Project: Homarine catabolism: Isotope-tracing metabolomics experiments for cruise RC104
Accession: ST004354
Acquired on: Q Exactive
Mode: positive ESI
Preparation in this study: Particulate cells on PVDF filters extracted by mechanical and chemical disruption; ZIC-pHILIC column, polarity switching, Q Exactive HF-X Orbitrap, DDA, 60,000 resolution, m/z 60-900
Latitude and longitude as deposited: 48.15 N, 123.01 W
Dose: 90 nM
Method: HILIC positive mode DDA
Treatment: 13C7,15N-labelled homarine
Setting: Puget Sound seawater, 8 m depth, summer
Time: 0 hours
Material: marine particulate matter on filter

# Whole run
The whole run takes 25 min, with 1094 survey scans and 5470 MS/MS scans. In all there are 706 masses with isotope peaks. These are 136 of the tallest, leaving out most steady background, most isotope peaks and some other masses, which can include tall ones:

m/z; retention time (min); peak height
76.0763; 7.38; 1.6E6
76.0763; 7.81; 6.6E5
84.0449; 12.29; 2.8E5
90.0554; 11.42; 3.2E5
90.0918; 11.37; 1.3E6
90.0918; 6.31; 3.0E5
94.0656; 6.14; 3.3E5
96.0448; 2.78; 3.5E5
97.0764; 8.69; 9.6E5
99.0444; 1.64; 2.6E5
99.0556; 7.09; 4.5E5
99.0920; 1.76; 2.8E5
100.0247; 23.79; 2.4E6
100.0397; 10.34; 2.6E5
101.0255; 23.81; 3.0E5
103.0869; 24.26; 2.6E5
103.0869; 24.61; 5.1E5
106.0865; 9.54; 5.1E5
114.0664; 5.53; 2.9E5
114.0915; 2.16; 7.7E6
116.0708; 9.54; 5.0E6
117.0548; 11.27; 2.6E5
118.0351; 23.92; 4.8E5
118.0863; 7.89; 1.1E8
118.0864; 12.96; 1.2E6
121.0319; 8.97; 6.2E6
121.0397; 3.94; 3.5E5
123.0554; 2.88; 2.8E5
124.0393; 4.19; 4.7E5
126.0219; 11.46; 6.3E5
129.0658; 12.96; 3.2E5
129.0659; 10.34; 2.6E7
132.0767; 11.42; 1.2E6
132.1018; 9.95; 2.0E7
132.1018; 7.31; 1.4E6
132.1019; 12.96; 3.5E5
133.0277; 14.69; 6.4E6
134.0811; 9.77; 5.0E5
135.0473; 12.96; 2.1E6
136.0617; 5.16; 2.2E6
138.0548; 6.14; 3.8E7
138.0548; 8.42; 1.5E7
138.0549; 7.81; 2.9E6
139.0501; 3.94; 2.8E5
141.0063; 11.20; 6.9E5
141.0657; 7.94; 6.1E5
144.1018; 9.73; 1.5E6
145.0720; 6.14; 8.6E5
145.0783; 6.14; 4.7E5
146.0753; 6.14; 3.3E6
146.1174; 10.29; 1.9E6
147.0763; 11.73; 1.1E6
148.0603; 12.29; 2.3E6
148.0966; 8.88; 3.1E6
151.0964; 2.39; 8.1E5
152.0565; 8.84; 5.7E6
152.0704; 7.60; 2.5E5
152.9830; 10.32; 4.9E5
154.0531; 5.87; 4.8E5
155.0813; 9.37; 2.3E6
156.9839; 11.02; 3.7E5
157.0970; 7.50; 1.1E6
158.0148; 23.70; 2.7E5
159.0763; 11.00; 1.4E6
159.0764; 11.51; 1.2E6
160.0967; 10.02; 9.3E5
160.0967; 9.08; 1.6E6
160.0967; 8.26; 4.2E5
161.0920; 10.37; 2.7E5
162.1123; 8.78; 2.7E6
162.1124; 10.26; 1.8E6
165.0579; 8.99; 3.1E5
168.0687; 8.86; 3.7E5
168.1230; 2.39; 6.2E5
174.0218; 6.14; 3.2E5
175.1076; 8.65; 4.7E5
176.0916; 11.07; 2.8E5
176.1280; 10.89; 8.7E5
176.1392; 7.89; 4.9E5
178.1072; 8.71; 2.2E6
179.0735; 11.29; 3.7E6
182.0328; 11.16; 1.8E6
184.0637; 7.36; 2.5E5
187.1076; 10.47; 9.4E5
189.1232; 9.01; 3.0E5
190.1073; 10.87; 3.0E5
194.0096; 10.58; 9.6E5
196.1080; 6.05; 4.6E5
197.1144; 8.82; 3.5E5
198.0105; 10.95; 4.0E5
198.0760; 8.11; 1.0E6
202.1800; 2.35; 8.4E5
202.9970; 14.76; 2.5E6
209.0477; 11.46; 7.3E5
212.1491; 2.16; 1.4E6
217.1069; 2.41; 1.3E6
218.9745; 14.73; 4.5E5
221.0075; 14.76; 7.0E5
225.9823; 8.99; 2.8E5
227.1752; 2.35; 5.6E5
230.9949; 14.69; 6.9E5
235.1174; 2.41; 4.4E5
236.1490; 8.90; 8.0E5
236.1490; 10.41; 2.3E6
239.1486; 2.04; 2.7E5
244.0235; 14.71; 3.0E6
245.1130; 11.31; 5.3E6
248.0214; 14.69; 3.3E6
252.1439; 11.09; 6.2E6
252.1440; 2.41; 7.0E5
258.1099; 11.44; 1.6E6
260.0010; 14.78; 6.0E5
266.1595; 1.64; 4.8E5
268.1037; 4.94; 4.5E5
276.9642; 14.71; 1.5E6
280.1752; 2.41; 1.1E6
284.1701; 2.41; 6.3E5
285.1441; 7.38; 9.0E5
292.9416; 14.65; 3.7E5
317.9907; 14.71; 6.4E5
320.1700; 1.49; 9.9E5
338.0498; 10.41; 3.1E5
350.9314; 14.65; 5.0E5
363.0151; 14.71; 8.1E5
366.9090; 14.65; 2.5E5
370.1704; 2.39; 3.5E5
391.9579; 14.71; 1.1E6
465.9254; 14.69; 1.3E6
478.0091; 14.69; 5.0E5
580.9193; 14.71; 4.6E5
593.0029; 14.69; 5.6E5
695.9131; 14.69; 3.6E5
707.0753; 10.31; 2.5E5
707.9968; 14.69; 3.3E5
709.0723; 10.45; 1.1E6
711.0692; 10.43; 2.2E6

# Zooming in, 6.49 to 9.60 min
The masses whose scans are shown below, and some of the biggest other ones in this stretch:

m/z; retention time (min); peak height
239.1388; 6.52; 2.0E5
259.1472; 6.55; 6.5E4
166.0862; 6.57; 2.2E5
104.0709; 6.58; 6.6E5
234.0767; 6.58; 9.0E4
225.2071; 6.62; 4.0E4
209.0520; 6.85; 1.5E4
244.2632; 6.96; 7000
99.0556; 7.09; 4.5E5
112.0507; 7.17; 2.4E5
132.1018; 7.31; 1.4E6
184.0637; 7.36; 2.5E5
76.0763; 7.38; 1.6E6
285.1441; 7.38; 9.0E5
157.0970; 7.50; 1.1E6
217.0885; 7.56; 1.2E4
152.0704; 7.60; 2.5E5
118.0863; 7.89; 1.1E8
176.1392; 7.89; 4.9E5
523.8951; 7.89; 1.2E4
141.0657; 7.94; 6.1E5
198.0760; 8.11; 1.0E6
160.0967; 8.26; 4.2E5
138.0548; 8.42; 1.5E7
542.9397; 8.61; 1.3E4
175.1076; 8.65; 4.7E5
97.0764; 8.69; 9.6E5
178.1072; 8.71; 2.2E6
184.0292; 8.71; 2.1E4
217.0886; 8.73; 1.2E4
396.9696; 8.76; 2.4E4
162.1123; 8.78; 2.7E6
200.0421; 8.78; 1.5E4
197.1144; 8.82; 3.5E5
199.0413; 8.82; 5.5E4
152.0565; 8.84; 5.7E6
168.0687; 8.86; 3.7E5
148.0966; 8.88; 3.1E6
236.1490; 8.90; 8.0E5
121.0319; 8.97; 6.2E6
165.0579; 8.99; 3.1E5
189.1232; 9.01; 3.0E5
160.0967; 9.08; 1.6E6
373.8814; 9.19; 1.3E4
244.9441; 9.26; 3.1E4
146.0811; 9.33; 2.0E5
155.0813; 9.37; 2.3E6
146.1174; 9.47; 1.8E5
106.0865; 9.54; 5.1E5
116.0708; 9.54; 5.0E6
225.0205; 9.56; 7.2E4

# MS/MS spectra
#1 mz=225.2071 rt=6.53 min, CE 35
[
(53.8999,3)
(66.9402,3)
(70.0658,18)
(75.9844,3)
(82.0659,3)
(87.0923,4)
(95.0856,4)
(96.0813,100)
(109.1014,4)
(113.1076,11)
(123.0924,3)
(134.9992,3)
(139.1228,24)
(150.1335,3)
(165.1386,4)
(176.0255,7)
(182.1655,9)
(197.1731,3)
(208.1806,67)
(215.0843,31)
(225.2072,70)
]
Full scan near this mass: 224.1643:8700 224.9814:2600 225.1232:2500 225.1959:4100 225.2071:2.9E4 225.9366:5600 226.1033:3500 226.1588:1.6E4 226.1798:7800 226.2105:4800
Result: Likely formula C12H24N4 ([M+H]+, ion C12H25N4+). Confidence 0.90.
Annotated peaks: 225.2072 C12H25N4+ (precursor); 208.1806 C12H22N3+ (NH3 lost); 182.1655 C10H20N3+ (C2H5N lost); 165.1386 C10H17N2+ (C2H8N2 lost); 139.1228 C8H15N2+ (C4H10N2 lost); 113.1076 C6H13N2+ (C6H12N2 lost); 96.0813 C6H10N+ (C6H15N3 lost); 87.0923 C4H11N2+ (C8H14N2 lost); 70.0658 C4H8N+ (C8H17N3 lost)
Ranked candidates for C12H24N4 [M+H]+: CC1CC2NC(C)NC3NC(C)CC(N1)C23, p=0.14; 5,12-dimethyl-1,4,8,11-tetrazacyclotetradeca-4,11-diene, CC1=NCCNCCC(C)=NCCNCC1, p=0.10; CC1CC2NC(C)CC3NC(C)CC(N1)N32, p=0.04; something else, p=0.72

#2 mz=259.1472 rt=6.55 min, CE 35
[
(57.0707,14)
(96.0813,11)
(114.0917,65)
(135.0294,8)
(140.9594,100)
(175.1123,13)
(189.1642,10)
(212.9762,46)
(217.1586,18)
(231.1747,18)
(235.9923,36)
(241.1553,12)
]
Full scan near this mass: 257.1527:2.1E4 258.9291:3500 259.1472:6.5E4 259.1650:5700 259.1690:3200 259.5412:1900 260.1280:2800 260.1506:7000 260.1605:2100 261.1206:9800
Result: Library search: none. No confident formula. Fragments with one fitting formula: 114.0917 C6H12NO+, 96.0813 C6H10N+.

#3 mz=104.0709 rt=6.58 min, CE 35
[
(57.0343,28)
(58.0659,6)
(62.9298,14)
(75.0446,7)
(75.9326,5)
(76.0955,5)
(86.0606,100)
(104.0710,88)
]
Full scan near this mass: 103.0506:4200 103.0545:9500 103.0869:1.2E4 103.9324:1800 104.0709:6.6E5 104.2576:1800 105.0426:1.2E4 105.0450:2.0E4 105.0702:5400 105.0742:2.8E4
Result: Likely 3-aminoisobutanoic acid, CC(CN)C(=O)O (C4H9NO2, [M+H]+). Confidence 0.79.
Annotated peaks: 104.0710 C4H10NO2+ (precursor); 86.0606 C4H8NO+ (H2O lost); 75.0446 C3H7O2+ (CH3N lost); 58.0659 C3H8N+ (CH2O2 lost); 57.0343 C3H5O+ (CH5NO lost)
Ranked candidates for C4H9NO2 [M+H]+: 3-aminoisobutanoic acid, CC(CN)C(=O)O, p=0.79; something else, p=0.21

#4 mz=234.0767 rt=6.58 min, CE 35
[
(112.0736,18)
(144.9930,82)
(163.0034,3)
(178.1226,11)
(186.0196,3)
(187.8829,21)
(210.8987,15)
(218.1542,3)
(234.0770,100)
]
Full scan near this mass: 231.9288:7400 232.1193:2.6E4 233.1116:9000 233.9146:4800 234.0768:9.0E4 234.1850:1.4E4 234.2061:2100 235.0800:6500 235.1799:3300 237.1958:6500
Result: [M+Na]+ of C7H17NO4S; best candidate, uncertain: C[N+](C)(CCO)CCCS(=O)(=O)[O-]. Confidence 0.54. Likely class: Organic sulfonic acids and derivatives.
Annotated peaks: 234.0770 C7H17NNaO4S+ (precursor); 144.9930 C3H6NaO3S+ (C4H11NO lost); 112.0736 C4H11NNaO+ (C3H6O3S lost)
Ranked candidates for C7H17NO4S [M+Na]+: C[N+](C)(CCO)CCCS(=O)(=O)[O-], p=0.54; something else, p=0.46

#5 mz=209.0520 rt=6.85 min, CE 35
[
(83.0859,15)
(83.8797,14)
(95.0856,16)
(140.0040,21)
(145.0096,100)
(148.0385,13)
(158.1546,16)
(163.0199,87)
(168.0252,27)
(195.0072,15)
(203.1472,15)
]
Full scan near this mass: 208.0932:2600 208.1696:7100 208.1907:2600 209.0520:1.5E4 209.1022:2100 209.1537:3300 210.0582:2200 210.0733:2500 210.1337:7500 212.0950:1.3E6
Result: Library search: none. No confident formula.

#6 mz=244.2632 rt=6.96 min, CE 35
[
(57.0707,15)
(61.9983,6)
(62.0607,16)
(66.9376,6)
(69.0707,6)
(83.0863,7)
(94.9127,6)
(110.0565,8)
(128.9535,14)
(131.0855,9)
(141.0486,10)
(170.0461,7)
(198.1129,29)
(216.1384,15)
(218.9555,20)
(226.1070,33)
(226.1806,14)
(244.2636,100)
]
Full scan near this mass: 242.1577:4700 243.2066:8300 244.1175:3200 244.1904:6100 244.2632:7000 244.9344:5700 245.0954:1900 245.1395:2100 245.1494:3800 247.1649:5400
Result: Tentative composition C15H34NO+. The call may need more than this one scan. The spectrum may be mixed.

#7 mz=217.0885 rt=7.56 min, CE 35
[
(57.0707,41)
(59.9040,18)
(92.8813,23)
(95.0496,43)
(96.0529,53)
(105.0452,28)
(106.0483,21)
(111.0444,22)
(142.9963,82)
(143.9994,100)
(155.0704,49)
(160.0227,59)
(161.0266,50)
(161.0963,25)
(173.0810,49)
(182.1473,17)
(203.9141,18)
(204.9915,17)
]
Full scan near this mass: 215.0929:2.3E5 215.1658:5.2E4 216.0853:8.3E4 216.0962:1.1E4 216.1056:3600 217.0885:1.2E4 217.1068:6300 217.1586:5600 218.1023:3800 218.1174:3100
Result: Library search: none. No confident formula. Neutral losses: C4H8 to 161.0266. Fragments with one fitting formula: 155.0704 C8H11O3+, 111.0444 C6H7O2+, 95.0496 C6H7O+. The spectrum may be mixed.

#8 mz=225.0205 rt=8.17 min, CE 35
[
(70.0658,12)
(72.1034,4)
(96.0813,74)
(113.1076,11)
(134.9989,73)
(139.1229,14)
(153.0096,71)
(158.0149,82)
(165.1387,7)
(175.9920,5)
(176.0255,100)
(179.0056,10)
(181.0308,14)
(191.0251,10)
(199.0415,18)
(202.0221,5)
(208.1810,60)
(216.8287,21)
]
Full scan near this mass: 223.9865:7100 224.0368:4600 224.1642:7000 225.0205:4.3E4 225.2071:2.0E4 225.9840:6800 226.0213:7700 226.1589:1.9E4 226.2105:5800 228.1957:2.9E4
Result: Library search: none. No confident formula. Neutral losses: CO2 to 181.0308.

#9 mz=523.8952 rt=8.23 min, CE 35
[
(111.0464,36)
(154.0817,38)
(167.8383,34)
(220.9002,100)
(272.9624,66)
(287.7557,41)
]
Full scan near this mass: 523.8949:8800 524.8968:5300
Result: Likely inorganic or metal-containing ion. Confidence 0.65.

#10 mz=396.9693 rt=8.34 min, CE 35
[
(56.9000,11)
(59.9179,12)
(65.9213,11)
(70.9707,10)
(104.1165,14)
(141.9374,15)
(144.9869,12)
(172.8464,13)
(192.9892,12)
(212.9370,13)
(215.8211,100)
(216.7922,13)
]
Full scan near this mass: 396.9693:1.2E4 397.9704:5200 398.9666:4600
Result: Likely inorganic or metal-containing ion. Confidence 0.65.

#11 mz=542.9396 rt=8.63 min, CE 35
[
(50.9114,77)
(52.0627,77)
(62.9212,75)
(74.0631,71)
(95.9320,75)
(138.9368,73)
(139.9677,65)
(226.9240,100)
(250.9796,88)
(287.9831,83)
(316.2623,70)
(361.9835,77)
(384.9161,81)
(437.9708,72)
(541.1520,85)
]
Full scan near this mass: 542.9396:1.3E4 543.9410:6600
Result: Likely inorganic or metal-containing ion. Confidence 0.65.

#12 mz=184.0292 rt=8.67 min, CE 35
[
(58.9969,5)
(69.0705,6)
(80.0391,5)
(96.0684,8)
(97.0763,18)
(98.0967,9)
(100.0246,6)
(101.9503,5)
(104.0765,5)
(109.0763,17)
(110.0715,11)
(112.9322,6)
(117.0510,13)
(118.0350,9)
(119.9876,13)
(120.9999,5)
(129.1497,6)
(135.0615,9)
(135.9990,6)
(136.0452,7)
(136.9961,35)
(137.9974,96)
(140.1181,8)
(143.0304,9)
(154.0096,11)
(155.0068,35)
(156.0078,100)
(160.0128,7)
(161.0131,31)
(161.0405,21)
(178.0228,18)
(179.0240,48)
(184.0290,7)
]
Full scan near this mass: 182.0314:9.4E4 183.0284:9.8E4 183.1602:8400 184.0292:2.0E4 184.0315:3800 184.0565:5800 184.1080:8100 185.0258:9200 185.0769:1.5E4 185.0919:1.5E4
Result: Likely iron adduct ion: FeC6H12N2O+. Confidence 0.80.

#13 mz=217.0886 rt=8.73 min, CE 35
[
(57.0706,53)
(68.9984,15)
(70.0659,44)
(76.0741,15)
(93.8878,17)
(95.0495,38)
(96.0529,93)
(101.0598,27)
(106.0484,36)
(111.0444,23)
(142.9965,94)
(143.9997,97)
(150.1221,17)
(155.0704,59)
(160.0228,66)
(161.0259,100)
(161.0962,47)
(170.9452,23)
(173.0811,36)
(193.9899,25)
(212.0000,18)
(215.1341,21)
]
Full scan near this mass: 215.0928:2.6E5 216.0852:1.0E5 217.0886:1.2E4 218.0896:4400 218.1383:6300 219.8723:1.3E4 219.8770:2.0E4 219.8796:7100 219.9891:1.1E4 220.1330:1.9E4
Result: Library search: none. No confident formula. Neutral losses: C4H8 to 161.0259. Fragments with one fitting formula: 155.0704 C8H11O3+, 111.0444 C6H7O2+, 101.0598 C5H9O2+, 95.0495 C6H7O+.

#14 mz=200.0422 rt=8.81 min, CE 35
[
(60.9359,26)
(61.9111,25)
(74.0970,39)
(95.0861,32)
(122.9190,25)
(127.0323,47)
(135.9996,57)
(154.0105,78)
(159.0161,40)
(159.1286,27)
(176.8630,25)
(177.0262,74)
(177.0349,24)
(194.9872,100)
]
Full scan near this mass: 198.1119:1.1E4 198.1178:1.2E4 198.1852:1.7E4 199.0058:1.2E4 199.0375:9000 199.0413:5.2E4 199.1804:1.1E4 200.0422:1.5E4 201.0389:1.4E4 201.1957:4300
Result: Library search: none. No confident formula.

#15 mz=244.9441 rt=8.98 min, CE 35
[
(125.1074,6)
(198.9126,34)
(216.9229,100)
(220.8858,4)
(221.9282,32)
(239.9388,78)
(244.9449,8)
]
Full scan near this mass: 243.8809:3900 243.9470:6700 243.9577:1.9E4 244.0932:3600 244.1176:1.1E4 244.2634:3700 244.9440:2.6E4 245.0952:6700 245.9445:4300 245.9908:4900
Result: Likely inorganic or metal-containing ion. Confidence 0.80.

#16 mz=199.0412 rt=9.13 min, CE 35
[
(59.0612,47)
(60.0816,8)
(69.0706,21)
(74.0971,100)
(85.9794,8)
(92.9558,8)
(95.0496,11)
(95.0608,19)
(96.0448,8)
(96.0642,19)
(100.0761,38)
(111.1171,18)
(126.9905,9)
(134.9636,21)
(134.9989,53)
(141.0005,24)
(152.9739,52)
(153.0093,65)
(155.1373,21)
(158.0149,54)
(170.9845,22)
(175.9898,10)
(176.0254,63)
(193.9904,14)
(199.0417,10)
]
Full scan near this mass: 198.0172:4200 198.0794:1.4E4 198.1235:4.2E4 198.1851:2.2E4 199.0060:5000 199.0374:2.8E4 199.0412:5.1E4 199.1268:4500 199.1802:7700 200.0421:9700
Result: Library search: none. No confident formula. Fragments with one fitting formula: 95.0496 C6H7O+.

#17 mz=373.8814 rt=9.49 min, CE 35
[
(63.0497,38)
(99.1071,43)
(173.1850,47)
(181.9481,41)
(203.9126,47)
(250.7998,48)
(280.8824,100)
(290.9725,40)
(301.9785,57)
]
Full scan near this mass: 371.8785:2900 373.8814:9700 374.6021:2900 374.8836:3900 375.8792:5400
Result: Likely inorganic or metal-containing ion. Confidence 0.65.

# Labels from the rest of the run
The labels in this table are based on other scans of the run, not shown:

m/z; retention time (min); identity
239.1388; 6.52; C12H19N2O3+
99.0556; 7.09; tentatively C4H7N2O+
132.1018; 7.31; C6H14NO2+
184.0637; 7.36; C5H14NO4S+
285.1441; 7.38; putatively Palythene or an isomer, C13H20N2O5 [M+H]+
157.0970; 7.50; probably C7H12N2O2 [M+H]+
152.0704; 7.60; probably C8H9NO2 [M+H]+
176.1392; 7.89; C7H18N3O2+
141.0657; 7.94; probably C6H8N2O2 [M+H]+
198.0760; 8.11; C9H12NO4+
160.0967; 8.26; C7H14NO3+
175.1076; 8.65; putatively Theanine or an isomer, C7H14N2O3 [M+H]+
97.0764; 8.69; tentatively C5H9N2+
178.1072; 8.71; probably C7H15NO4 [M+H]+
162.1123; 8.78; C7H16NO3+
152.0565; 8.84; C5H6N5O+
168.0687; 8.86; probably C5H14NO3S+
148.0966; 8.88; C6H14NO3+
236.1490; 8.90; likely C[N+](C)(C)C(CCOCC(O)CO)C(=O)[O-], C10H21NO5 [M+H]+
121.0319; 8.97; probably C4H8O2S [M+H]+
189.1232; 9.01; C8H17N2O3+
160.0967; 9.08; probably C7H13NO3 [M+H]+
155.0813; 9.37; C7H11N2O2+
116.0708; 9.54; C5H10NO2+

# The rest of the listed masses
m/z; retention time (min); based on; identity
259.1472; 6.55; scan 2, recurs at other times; unknown (perhaps background, or a peak's tail)
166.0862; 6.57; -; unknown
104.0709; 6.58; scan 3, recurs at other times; likely 3-aminoisobutanoic acid, C4H9NO2 [M+H]+ (perhaps background, or a peak's tail)
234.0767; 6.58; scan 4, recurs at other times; tentatively C[N+](C)(CCO)CCCS(=O)(=O)[O-], C7H17NO4S [M+Na]+, usually a lab contaminant (perhaps background, or a peak's tail)
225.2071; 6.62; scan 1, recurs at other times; probably C12H24N4 [M+H]+ (perhaps background, or a peak's tail)
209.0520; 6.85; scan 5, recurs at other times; unknown (perhaps background, or a peak's tail)
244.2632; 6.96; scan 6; tentatively C15H34NO+ (the spectrum may be mixed)
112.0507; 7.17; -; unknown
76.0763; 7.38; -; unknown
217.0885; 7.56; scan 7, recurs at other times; unknown (perhaps background, or a peak's tail)
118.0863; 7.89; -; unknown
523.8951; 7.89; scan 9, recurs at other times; probably an inorganic or metal-containing ion (perhaps background, or a peak's tail)
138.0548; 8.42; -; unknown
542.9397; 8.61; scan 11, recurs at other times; probably an inorganic or metal-containing ion (perhaps background, or a peak's tail)
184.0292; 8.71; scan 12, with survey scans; probably an isotope peak of 182.0314
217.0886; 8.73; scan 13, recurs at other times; unknown (perhaps background, or a peak's tail)
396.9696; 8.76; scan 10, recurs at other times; probably an inorganic or metal-containing ion (perhaps background, or a peak's tail)
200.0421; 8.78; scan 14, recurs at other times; unknown (perhaps background, or a peak's tail)
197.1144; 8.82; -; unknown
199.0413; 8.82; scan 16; unknown
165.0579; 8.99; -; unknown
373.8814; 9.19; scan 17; probably an inorganic or metal-containing ion
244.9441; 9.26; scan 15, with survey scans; probably an isotope peak of 242.9463
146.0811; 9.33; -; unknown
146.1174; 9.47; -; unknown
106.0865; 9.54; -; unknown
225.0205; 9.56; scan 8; unknown